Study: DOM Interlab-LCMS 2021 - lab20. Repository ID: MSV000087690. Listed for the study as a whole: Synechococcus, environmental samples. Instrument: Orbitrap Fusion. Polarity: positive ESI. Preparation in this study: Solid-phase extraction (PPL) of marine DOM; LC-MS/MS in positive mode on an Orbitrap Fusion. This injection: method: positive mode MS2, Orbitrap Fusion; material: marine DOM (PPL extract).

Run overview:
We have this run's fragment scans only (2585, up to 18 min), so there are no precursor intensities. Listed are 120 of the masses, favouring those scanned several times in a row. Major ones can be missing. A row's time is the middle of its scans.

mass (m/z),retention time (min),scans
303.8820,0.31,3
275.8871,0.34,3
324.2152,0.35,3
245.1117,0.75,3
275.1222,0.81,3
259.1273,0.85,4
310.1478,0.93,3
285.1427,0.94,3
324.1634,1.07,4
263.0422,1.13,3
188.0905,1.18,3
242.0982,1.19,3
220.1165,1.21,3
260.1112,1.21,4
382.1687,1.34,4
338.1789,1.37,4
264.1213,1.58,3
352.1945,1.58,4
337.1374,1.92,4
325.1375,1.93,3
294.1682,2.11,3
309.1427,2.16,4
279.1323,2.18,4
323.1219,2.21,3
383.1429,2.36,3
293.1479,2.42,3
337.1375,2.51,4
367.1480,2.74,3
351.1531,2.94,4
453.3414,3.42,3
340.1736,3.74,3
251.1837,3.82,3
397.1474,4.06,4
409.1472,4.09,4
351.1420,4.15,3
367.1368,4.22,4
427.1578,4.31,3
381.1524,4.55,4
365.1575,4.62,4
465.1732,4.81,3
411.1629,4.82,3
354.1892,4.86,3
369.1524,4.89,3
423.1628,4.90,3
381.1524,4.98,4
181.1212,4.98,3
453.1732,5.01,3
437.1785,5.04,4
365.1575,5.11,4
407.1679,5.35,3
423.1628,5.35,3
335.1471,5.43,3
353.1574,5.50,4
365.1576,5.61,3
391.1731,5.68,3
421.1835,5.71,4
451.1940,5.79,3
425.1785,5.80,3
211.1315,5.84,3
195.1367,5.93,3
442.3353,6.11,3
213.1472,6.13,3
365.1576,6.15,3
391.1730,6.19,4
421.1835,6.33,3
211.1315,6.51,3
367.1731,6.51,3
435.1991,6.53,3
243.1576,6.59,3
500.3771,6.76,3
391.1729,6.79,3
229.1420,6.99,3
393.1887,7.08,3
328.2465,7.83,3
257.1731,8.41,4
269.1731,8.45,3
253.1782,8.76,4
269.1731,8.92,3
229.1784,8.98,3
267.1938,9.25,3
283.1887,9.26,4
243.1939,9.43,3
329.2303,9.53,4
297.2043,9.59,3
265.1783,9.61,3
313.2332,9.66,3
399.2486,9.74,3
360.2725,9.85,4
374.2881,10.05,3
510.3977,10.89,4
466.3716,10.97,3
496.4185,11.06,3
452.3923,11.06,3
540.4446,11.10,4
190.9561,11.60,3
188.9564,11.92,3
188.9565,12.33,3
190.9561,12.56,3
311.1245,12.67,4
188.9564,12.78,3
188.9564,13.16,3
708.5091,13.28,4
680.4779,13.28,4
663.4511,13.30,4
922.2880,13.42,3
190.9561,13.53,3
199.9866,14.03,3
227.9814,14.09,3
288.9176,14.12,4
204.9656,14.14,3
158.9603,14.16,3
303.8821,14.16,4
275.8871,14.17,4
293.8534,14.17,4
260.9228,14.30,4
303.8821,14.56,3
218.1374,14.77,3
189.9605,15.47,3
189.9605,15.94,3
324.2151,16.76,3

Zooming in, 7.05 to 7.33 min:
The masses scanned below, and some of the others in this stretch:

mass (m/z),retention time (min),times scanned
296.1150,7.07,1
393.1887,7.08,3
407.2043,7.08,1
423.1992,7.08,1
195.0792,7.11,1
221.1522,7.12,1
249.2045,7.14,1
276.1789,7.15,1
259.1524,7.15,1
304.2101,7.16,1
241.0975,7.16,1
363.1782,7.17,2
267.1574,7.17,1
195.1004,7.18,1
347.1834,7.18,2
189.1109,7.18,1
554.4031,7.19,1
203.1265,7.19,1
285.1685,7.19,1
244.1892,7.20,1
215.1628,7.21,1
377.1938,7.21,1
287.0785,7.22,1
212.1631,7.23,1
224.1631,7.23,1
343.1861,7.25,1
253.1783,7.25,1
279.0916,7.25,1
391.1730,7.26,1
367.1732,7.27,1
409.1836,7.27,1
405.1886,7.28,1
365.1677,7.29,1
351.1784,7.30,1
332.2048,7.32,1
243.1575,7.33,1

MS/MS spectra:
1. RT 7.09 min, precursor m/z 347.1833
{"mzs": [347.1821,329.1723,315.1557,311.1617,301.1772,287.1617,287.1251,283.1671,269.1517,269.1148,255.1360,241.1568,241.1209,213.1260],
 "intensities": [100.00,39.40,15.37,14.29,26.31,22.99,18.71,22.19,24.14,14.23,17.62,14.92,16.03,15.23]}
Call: Composition C20H27O5+; not identified further. (p = 0.99)

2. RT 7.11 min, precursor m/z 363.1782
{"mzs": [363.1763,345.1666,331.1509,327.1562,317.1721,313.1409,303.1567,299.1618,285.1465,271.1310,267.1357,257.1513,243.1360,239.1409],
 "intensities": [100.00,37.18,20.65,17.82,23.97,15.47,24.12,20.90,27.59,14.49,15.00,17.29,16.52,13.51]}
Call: Composition C20H27O6+; not identified further. (p = 1.00)

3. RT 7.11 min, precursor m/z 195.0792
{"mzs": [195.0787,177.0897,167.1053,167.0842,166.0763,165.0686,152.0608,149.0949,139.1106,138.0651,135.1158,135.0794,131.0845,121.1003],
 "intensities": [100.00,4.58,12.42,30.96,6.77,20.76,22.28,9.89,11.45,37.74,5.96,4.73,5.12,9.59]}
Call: Precursor loses CO to 167.0842, CH2O to 165.0686. Low-mass fragments fit 131.0845 C10H11+, 121.1003 C9H13+.

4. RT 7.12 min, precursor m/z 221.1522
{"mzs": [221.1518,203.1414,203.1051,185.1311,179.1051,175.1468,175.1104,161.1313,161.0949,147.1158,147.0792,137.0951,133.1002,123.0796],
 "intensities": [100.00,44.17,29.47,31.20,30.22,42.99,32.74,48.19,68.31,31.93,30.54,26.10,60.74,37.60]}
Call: Composition C14H21O2+; not identified further. (p = 1.00)

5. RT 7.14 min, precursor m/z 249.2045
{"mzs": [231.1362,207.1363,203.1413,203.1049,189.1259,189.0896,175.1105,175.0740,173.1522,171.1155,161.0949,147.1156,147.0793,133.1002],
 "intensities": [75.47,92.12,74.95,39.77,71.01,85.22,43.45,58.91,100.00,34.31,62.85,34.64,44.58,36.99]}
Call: Best ion formula, uncertain: C13H29O4+. The call may need more than this one scan. Some main peaks are unassigned, so the spectrum may be mixed.

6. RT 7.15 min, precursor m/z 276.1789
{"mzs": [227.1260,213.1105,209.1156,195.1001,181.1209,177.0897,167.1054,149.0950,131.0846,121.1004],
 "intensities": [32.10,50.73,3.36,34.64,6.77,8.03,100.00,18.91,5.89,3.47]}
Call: Composition C13H26NO5+; not identified further. (p = 1.00)

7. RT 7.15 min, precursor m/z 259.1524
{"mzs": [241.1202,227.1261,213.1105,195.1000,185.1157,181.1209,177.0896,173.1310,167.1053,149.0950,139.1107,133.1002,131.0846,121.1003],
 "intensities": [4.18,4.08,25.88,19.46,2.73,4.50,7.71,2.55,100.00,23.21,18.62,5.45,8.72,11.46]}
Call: Precursor loses C2H6O to 213.1105. Assigned product ions: 213.1105 C11H17O4+, 195.1000 C11H15O3+, 167.1053 C10H15O2+, 149.0950 C10H13O+, 139.1107 C9H15O+, 121.1003 C9H13+. [M+H]+ of C13H22O5; a weak lead is dimethyl 4-oxoundecanedioate, COC(=O)CCCCCCC(=O)CCC(=O)OC or something close to it. (p = 0.50).
Structure candidates for C13H22O5 [M+H]+, most likely first: 0.14 dimethyl 4-oxoundecanedioate, COC(=O)CCCCCCC(=O)CCC(=O)OC; 0.86 other

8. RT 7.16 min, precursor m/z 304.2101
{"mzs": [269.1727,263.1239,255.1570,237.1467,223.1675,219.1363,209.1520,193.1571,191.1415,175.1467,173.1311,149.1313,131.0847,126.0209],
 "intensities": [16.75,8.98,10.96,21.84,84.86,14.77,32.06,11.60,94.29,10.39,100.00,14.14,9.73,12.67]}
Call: Fragments: 269.1727 C15H25O4+, 237.1467 C14H21O3+, 223.1675 C14H23O2+, 209.1520 C13H21O2+, 191.1415 C13H19O+, 173.1311 C13H17+. Likely formula C15H26O5 ([M+NH4]+, ion C15H30NO5+). (p = 0.99)

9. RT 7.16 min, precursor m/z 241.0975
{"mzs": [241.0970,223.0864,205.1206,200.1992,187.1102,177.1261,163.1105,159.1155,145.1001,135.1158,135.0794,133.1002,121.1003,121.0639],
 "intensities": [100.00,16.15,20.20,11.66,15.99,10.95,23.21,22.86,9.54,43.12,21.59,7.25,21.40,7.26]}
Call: Composition C13H18ClO2+; not identified further. (p = 0.99)

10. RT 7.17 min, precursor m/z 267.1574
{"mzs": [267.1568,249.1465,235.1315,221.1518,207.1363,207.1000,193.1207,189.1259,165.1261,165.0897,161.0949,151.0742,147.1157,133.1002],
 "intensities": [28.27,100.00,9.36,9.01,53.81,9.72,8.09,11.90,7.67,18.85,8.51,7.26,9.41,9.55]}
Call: Peaks explained: 249.1465 C15H21O3+, 207.1363 C13H19O2+, 207.1000 C12H15O3+, 189.1259 C13H17O+, 165.0897 C10H13O2+, 133.1002 C10H13+. Composition C15H23O4+; not identified further. (p = 0.99)

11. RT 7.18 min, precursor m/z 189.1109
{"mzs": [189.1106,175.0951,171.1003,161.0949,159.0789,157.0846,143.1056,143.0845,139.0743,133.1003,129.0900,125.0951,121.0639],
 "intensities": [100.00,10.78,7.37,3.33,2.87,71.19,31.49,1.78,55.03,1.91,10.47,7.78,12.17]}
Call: Composition C9H17O4+; not identified further. (p = 1.00)

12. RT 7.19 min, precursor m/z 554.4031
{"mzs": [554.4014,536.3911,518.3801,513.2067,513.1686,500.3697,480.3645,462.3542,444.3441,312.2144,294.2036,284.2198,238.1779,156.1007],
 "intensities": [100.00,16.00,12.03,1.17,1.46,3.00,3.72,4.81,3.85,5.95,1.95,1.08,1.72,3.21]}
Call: Fragment formulas: 536.3911 C31H54NO6+, 518.3801 C31H52NO5+. Composition C31H56NO7+; not identified further. (p = 0.91)

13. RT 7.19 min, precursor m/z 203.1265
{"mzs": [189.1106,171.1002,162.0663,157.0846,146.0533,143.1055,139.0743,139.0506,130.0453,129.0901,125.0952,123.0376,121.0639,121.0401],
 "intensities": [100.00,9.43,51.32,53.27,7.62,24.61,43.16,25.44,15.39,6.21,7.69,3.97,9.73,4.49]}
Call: Likely formula C10H18O4 ([M+H]+, ion C10H19O4+). (p = 0.95)

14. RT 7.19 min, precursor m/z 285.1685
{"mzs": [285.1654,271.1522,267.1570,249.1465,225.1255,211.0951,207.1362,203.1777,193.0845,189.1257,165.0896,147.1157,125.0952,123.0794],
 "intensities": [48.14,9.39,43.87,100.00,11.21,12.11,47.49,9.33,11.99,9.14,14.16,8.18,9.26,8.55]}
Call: Precursor loses H2O to 267.1570, 2 H2O to 249.1465. Likely formula C15H24O5 ([M+H]+, ion C15H25O5+). (p = 0.76)

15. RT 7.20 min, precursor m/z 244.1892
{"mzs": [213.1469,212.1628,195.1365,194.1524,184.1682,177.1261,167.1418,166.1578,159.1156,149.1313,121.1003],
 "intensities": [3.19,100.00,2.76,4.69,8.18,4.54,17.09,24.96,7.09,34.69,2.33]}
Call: Likely formula C13H25NO3 ([M+H]+, ion C13H26NO3+). (p = 0.98)

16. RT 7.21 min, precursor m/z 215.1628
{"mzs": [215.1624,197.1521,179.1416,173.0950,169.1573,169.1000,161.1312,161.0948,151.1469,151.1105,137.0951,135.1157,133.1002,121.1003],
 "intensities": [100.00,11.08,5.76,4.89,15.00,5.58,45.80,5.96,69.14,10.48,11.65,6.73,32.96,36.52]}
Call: Likely formula C12H22O3 ([M+H]+, ion C12H23O3+). (p = 0.98)

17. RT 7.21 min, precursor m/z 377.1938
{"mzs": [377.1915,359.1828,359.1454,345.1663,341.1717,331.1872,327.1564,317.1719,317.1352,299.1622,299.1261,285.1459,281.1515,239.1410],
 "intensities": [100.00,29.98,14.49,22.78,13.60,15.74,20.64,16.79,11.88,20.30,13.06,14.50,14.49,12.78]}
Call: Likely formula C21H28O6 ([M+H]+, ion C21H29O6+). (p = 0.90)

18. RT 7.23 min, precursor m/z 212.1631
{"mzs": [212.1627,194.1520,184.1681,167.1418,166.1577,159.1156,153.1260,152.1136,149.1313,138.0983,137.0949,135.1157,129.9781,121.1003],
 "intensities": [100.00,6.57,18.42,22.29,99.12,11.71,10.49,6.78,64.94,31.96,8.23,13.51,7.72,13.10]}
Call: Composition C12H22NO2+; not identified further. (p = 0.99)

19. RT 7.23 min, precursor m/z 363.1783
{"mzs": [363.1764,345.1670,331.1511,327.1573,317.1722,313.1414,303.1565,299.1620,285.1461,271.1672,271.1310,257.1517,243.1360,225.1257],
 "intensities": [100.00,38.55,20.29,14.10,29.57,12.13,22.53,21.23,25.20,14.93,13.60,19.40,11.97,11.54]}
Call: Composition C20H27O6+; not identified further. (p = 1.00)

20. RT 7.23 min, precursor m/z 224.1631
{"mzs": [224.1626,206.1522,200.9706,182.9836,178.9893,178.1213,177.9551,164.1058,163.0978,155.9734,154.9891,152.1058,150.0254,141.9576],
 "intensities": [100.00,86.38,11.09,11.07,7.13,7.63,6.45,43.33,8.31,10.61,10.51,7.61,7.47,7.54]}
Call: Precursor loses H2O to 206.1522. Likely formula C13H21NO2 ([M+H]+, ion C13H22NO2+). (p = 0.83)

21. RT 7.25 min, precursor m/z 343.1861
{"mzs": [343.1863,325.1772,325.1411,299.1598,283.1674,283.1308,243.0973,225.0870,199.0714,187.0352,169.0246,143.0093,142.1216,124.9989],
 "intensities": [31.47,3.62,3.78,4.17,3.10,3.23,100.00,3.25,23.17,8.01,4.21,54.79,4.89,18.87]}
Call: [M+H]+ of C14H31O7P; a weak lead is bis(2-butoxyethyl) 2-hydroxyethyl phosphate, CCCCOCCOP(=O)(OCCO)OCCOCCCC or something close to it. (p = 0.51). Likely class: Organic phosphoric acids and derivatives.
Structure candidates for C14H31O7P [M+H]+, most likely first: 0.16 bis(2-butoxyethyl) 2-hydroxyethyl phosphate, CCCCOCCOP(=O)(OCCO)OCCOCCCC; 0.84 other

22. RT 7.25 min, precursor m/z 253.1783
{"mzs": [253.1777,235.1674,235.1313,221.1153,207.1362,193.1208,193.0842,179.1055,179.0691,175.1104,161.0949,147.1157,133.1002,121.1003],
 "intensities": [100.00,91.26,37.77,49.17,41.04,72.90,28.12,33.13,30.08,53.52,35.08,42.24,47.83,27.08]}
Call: Fragment formulas: 235.1674 C15H23O2+, 193.1208 C12H17O2+. Composition C15H25O3+; not identified further. (p = 1.00)

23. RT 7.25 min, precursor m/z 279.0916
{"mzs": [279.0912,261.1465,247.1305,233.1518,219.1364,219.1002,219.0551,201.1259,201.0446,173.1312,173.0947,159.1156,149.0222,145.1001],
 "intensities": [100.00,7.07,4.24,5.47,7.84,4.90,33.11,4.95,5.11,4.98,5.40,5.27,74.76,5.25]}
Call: Best ion formula, uncertain: C18H16OP+. The call may need more than this one scan.

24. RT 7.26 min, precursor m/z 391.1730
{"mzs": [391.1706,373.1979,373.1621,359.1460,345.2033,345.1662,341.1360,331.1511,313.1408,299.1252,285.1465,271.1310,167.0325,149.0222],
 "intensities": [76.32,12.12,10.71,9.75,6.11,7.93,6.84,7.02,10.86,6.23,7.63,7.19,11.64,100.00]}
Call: Composition C21H27O7+; not identified further. (p = 1.00)

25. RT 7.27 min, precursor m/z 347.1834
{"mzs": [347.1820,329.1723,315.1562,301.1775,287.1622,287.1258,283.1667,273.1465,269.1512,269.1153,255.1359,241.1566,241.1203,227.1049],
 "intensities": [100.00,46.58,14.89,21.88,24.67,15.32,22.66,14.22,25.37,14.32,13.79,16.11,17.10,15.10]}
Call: Composition C20H27O5+; not identified further. (p = 1.00)

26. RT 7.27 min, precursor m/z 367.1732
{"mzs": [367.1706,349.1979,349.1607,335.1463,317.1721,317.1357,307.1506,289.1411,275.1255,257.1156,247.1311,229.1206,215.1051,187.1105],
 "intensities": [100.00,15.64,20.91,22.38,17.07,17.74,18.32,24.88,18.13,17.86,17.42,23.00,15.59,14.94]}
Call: Likely formula C19H26O7 ([M+H]+, ion C19H27O7+). (p = 0.92)

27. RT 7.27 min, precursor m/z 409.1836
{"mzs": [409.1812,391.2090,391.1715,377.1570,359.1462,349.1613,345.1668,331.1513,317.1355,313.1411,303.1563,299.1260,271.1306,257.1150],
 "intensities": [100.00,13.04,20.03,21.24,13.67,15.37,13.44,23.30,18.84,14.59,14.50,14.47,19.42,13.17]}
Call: Likely formula C21H28O8 ([M+H]+, ion C21H29O8+). (p = 0.92)

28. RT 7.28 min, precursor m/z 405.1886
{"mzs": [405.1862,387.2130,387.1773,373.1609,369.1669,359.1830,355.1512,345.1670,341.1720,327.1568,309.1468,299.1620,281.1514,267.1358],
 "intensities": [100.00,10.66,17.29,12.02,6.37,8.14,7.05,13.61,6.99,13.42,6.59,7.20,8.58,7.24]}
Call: Peaks explained: 387.1773 C22H27O6+, 345.1670 C20H25O5+, 327.1568 C20H23O4+. Likely formula C22H28O7 ([M+H]+, ion C22H29O7+). (p = 0.85)

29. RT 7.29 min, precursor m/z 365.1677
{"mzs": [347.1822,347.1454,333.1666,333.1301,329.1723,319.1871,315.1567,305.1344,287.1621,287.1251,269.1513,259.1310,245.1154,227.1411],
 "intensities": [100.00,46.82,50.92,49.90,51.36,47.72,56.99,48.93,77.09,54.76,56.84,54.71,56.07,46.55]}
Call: Appears at about the same time as scan 21, and the two masses fit one molecule, C14H31O7P, as [M+H]+ there and [M+Na]+ here. The ion is then C14H31NaO7P+.

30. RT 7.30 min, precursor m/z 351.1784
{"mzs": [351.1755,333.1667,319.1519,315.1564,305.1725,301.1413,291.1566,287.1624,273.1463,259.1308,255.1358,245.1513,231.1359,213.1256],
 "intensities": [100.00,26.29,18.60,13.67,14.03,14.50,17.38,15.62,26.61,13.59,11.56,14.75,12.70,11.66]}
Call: Fragment formulas: 333.1667 C19H25O5+, 273.1463 C17H21O3+. Likely formula C19H26O6 ([M+H]+, ion C19H27O6+). (p = 0.87)

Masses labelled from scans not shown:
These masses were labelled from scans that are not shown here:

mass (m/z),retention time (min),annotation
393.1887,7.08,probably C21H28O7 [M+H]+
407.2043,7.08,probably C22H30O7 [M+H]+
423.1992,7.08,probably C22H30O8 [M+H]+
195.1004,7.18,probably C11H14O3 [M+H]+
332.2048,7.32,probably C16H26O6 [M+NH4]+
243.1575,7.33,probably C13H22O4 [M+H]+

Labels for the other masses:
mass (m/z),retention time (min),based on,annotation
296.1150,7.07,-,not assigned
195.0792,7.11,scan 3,not assigned
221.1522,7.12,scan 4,C14H21O2+
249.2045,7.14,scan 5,tentatively C13H29O4+ (the spectrum may be mixed)
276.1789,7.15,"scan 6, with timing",probably [M+NH4]+ of the molecule that gives 259.1524 (tentatively dimethyl 4-oxoundecanedioate or an isomer)
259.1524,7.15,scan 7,"tentatively dimethyl 4-oxoundecanedioate or an isomer, C13H22O5 [M+H]+"
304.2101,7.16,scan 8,probably C15H26O5 [M+NH4]+
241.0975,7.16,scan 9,C13H18ClO2+
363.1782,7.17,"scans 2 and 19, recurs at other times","C20H27O6+ (perhaps background, or a peak's tail)"
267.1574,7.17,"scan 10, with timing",probably [M+H-H2O]+ of the molecule that gives 285.1685 (C15H24O5)
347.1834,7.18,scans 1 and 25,C20H27O5+
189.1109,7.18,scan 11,C9H17O4+
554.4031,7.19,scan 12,C31H56NO7+
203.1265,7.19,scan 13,probably C10H18O4 [M+H]+
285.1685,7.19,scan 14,probably C15H24O5 [M+H]+
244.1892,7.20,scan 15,probably C13H25NO3 [M+H]+
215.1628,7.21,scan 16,probably C12H22O3 [M+H]+
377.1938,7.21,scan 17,probably C21H28O6 [M+H]+
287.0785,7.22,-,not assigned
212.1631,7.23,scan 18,C12H22NO2+
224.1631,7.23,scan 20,probably C13H21NO2 [M+H]+
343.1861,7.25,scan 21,"tentatively bis(2-butoxyethyl) 2-hydroxyethyl phosphate or an isomer, C14H31O7P [M+H]+, usually a lab contaminant"
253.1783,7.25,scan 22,C15H25O3+
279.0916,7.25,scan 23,tentatively C18H16OP+
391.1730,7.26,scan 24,C21H27O7+
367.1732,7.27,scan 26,probably C19H26O7 [M+H]+
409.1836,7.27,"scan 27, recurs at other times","probably C21H28O8 [M+H]+ (perhaps background, or a peak's tail)"
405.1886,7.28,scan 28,probably C22H28O7 [M+H]+
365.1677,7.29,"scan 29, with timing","probably [M+Na]+ of the molecule that gives 343.1861 (tentatively bis(2-butoxyethyl) 2-hydroxyethyl phosphate or an isomer), usually a lab contaminant"
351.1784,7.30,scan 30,probably C19H26O6 [M+H]+

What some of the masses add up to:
- At 7.15 min, 2 masses probably come from one molecule, tentatively dimethyl 4-oxoundecanedioate or an isomer (C13H22O5): 259.1524 [M+H]+ and 276.1789 [M+NH4]+.
- At 7.19 min, 2 masses probably come from one molecule, C15H24O5: 285.1685 [M+H]+ and 267.1574 [M+H-H2O]+.
- At 7.25 min, 2 masses probably come from one molecule, tentatively bis(2-butoxyethyl) 2-hydroxyethyl phosphate or an isomer (C14H31O7P), usually a lab contaminant: 343.1861 [M+H]+ and 365.1677 [M+Na]+.